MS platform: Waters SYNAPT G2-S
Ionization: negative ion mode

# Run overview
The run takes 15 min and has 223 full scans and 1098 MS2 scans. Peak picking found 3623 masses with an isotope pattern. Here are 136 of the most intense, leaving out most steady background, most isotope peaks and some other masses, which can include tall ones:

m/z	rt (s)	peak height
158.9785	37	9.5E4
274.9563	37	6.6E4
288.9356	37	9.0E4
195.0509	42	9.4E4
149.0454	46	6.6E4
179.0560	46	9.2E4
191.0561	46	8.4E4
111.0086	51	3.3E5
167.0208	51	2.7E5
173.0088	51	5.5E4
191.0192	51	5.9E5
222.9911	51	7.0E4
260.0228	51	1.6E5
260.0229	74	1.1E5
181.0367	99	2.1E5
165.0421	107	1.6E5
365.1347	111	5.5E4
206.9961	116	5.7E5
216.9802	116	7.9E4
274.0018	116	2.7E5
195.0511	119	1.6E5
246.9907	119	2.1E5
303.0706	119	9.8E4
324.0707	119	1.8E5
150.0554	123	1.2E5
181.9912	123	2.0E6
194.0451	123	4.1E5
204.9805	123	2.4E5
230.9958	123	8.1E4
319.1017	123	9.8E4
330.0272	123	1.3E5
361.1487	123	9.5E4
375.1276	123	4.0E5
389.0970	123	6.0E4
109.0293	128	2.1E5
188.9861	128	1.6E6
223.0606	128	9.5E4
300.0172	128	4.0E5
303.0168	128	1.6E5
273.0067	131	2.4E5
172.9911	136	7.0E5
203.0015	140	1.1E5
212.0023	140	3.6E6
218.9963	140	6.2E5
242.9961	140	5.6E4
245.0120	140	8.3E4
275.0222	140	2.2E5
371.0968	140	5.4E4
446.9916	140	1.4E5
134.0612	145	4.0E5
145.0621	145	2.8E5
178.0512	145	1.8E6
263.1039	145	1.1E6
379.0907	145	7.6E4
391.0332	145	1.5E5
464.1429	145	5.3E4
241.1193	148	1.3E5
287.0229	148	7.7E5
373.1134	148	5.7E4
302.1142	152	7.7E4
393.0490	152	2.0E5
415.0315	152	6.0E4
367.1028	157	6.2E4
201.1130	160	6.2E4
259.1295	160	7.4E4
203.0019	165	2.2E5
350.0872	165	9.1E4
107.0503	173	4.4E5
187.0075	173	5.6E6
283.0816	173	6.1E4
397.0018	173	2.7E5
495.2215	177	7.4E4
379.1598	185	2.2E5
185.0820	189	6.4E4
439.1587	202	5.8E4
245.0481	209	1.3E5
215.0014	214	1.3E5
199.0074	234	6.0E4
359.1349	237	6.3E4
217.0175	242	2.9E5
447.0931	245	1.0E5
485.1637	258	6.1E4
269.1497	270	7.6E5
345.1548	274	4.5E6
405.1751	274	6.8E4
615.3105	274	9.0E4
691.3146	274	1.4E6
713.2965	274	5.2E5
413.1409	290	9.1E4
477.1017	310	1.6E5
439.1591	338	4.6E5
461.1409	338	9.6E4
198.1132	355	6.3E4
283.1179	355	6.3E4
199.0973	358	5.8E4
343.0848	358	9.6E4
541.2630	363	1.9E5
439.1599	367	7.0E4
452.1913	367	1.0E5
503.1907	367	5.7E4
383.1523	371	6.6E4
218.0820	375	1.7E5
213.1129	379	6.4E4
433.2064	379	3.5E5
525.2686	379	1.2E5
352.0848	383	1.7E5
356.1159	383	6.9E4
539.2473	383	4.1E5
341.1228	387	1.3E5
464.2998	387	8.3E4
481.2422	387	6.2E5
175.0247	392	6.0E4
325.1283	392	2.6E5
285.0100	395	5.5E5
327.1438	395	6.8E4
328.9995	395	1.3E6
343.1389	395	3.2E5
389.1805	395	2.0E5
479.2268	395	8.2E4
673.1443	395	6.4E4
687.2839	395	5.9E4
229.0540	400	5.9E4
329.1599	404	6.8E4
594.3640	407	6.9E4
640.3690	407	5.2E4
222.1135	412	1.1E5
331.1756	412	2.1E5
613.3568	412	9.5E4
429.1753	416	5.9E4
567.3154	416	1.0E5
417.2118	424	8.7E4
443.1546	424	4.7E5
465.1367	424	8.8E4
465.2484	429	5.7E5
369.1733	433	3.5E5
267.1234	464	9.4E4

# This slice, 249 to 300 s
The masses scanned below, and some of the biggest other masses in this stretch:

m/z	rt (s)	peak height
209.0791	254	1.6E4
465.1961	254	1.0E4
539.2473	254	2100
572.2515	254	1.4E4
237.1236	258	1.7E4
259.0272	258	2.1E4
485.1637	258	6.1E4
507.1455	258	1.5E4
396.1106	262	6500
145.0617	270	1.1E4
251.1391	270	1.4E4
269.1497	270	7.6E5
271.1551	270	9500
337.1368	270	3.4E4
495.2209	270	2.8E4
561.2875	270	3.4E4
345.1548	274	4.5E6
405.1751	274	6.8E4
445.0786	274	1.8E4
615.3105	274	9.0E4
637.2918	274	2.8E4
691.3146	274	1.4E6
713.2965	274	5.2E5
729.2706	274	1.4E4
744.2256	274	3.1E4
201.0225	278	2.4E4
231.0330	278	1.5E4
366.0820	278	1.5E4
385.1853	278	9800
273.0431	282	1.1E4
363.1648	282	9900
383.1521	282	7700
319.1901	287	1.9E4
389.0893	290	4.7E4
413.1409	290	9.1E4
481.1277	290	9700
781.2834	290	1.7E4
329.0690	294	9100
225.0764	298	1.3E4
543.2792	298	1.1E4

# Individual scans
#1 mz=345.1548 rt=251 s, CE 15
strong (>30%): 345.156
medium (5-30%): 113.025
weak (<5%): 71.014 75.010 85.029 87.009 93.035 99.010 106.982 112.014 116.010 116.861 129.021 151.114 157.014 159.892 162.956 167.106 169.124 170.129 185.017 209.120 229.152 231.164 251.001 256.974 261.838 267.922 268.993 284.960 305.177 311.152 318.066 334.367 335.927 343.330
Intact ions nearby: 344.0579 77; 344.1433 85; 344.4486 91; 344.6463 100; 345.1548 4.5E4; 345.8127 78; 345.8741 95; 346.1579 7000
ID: Tentative composition C16H25O8-.

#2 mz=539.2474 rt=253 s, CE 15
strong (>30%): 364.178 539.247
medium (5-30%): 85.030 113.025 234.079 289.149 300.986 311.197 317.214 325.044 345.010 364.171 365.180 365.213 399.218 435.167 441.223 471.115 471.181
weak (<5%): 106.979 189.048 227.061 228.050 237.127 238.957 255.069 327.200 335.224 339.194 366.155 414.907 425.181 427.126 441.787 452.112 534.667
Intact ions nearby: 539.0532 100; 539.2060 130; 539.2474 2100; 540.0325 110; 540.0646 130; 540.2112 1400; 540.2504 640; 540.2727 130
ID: No confident match or formula.

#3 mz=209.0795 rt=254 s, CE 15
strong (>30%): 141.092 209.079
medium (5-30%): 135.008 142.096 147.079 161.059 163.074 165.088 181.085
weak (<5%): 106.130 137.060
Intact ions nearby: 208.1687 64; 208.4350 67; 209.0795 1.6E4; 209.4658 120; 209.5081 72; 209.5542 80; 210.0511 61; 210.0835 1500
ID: Losses from the precursor: CO to 181.085, CH2O2 to 163.074.

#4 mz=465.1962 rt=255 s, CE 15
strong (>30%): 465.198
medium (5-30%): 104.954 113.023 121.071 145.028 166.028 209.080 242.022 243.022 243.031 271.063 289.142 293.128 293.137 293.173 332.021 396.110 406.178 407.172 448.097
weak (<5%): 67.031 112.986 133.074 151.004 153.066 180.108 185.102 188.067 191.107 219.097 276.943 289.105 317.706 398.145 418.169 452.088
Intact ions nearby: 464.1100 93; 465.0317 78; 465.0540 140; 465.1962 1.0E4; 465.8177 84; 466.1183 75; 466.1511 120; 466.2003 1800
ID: Tentative composition C20H33O12-. A better scan would help confirm this.

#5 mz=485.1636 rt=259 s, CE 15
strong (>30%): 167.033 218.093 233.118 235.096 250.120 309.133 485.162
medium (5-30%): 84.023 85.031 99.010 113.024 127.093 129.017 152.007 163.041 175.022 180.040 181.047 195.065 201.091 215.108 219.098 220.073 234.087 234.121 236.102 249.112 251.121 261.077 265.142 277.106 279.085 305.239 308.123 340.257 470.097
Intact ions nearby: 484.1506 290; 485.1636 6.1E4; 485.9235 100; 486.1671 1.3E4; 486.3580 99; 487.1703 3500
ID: Losses from the precursor: C6H8O6 to 309.133.

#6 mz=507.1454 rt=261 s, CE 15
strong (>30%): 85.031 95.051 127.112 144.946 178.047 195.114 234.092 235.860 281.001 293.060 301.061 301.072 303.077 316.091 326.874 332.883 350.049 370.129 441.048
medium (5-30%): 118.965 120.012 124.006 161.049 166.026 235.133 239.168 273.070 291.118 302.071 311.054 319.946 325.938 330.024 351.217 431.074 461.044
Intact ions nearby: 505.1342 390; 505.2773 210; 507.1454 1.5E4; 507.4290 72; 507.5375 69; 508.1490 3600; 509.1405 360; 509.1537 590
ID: Tentative composition C22H28NaO12-. This ion alone may not settle the call.

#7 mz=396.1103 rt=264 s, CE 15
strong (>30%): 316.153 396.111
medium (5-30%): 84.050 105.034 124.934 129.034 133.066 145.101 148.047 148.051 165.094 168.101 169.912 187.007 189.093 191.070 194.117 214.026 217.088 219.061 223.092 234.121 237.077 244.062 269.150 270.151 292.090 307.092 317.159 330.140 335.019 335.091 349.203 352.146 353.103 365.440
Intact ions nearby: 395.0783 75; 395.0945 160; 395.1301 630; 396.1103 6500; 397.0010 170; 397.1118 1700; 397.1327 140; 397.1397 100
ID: Losses from the precursor: HNCO to 353.103, SO3 to 316.153.

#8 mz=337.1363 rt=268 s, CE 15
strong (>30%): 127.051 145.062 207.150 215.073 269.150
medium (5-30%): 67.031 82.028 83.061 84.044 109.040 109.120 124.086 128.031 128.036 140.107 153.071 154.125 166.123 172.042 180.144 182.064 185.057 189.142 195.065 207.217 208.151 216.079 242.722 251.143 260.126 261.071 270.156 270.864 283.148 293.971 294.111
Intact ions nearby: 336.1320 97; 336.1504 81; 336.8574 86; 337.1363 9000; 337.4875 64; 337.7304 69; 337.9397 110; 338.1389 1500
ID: C14H22N2NaO6-; most likely C13H22N2O4 as [M-H+HCOONa]-. No structure assigned. Confidence 0.87. Class: Carboxylic acids and derivatives. This ion alone may not settle the call.
Peaks:
  m/z 67.031 C3H3N2-
  m/z 82.028 C2H5NNaO-
  m/z 83.061 C4H7N2-
  m/z 109.040 C5H5N2O-
  m/z 127.051 C5H7N2O2-
  m/z 128.036 C5H6NO3-
  m/z 140.107 C8H14NO-
  m/z 145.062 C5H9N2O3-
  m/z 153.071 C12H9-
  m/z 154.125 C9H16NO-
  m/z 166.123 C10H16NO-
  m/z 172.042 C10H6NO2-
  m/z 185.057 C7H9N2O4-
  m/z 207.150 C12H19N2O-
  m/z 215.073 C13H11O3-
  m/z 251.143 C13H19N2O3-
  m/z 260.126 C13H19NNaO3-

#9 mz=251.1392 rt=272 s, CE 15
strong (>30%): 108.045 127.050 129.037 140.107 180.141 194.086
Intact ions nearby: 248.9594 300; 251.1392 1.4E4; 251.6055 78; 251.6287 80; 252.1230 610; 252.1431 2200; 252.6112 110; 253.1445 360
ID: Elutes with scan 8, and the two masses fit one molecule, C13H22N2O4, as [M-H+HCOONa]- there and [M-H-H2O]- here. That would make the ion C13H19N2O3-.

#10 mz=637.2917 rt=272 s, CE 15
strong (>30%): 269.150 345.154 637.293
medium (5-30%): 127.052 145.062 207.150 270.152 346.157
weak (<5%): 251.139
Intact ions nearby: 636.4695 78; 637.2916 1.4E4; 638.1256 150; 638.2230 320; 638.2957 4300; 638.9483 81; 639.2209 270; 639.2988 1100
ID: Candidate ion formulas, none certain: C39H42FN2O3S-, score 0.32; C36H43F2N2O4S-, score 0.28.

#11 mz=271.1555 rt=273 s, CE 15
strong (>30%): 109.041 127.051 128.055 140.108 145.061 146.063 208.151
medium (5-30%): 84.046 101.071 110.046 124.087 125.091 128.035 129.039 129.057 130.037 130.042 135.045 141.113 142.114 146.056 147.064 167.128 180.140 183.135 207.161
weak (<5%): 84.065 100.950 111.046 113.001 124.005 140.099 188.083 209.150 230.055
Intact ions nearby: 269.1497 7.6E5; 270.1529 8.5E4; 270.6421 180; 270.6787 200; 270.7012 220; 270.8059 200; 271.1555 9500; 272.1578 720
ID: Losses from the precursor: C5H7NO3 to 142.114.

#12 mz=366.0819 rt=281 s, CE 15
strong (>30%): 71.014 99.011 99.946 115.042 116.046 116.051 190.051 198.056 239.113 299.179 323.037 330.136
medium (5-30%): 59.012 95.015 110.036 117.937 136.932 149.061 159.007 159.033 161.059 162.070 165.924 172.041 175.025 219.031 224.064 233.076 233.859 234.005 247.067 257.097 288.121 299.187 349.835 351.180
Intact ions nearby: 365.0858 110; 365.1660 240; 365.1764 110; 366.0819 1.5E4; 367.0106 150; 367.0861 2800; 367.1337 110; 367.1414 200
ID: Losses from the precursor: C6H8O6 to 190.051.

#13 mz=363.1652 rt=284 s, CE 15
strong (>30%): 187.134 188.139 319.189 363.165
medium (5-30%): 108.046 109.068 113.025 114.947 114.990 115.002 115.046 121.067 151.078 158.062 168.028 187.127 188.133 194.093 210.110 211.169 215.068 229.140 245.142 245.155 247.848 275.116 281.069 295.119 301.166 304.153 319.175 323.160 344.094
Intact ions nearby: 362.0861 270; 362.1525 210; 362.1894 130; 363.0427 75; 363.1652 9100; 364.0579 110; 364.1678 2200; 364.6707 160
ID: Tentative composition C16H27O9-. This ion alone may not settle the call.

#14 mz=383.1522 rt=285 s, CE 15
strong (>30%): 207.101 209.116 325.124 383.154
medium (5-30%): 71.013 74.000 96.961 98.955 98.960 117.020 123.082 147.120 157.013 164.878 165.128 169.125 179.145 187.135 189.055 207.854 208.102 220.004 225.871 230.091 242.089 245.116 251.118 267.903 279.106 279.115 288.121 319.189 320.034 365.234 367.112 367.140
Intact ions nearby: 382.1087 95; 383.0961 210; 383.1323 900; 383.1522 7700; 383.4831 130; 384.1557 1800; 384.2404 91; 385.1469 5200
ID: Composition C19H27O6S-; not identified further. A better scan would help confirm this.

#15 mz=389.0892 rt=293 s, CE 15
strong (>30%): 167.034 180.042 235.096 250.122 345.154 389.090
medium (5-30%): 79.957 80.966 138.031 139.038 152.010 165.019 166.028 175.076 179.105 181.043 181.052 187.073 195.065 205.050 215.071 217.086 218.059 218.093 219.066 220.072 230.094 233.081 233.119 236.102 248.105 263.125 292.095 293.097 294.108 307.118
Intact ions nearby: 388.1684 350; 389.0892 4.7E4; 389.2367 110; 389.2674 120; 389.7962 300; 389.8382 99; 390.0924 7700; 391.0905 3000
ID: C16H21O9S-; most likely C16H22O9S as [M-H]-. No structure assigned. Confidence 0.71.
Possible structures for C16H22O9S [M-H]- (probability):
  COc1c(O)c(C)c(CC=C(C)CCC(=O)O)c(OS(=O)(=O)O)c1OC, p=0.10
  none of these, p=0.90
Peaks:
  m/z 80.966 HO3S-
  m/z 165.019 C8H5O4-
  m/z 167.034 C8H7O4-
  m/z 175.076 C11H11O2-
  m/z 181.052 C9H9O4-
  m/z 195.065 C10H11O4-
  m/z 205.050 C11H9O4-
  m/z 215.071 C13H11O3-
  m/z 217.086 C13H13O3-
  m/z 219.066 C12H11O4-
  m/z 233.081 C13H13O4-
  m/z 233.119 C14H17O3-
  m/z 235.096 C13H15O4-
  m/z 307.118 C16H19O6-
  m/z 389.090 precursor

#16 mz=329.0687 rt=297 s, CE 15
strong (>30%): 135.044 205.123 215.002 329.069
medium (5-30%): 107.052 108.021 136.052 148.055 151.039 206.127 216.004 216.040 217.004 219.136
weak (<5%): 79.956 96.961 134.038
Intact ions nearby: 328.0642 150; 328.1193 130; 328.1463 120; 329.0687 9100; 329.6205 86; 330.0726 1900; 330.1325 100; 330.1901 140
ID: C14H17O7S-; most likely C14H18O7S as [M-H]-. No structure assigned. Confidence 0.84.
Possible structures for C14H18O7S [M-H]- (probability):
  delta-CEHC sulfate, Cc1cc(OS(=O)(=O)O)cc2c1OC(C)(CCC(=O)O)CC2, p=0.47
  none of these, p=0.53
Peaks:
  m/z 96.961 HO4S-
  m/z 107.052 C7H7O-
  m/z 135.044 C8H7O2-
  m/z 151.039 C8H7O3-
  m/z 205.123 C13H17O2-
  m/z 215.002 C8H7O5S-
  m/z 329.069 precursor

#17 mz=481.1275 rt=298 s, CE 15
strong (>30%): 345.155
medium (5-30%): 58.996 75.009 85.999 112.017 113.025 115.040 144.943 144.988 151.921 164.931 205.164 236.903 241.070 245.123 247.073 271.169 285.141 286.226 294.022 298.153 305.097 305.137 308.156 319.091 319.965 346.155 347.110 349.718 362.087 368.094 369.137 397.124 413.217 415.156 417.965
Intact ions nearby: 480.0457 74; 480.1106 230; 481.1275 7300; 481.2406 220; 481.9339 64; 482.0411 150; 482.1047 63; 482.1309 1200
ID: Candidate ion formulas, none certain: C21H25N2O9S-, score 0.15.

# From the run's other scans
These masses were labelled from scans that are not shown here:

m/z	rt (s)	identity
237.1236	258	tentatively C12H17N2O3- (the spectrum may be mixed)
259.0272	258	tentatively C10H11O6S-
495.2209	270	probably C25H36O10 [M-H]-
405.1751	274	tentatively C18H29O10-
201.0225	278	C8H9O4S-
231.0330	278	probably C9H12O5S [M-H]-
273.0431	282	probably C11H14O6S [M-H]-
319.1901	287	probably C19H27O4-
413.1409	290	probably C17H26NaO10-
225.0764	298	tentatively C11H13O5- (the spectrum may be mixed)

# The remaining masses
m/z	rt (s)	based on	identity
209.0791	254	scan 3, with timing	probably an in-source fragment of the molecule that gives 465.1961 (tentatively C20H33O12-)
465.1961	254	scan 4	tentatively C20H33O12-
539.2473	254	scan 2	unassigned
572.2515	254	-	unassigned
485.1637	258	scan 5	unassigned
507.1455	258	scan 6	tentatively C22H28NaO12-
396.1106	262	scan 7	unassigned
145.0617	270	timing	probably an in-source fragment of the molecule that gives 337.1368 (C13H22N2O4)
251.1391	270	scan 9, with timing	probably [M-H-H2O]- of the molecule that gives 337.1368 (C13H22N2O4)
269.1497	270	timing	probably [M-H]- of the molecule that gives 337.1368 (C13H22N2O4)
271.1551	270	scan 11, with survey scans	probably an isotope peak of 269.1497
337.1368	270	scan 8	probably C13H22N2O4 [M-H+HCOONa]-
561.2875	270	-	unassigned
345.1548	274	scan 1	tentatively C16H25O8-, which with 691.3146 and 713.2965 fits [M-H]- of C16H26O8
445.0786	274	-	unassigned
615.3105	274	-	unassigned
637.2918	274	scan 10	unassigned
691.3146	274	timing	probably [2M-H]- of the molecule that gives 345.1548 (tentatively C16H26O8)
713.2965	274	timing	probably [2M+Na-2H]- of the molecule that gives 345.1548 (tentatively C16H26O8)
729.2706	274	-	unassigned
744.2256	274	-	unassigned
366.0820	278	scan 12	unassigned
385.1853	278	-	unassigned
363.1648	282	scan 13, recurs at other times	tentatively C16H27O9- (perhaps background, or a peak's tail)
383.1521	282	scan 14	probably C19H27O6S-
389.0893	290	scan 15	probably C16H22O9S [M-H]-
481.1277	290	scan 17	unassigned
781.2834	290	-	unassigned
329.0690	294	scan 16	probably C14H18O7S [M-H]-
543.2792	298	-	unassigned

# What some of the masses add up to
- At 270 s, 4 masses probably come from one molecule, C13H22N2O4: 337.1368 [M-H+HCOONa]-, 269.1497 [M-H]-, 251.1391 [M-H-H2O]- and 145.0617 fragment.
- At 274 s, 3 masses probably come from one molecule, C16H26O8: 345.1548 [M-H]-, 691.3146 [2M-H]- and 713.2965 [2M+Na-2H]-.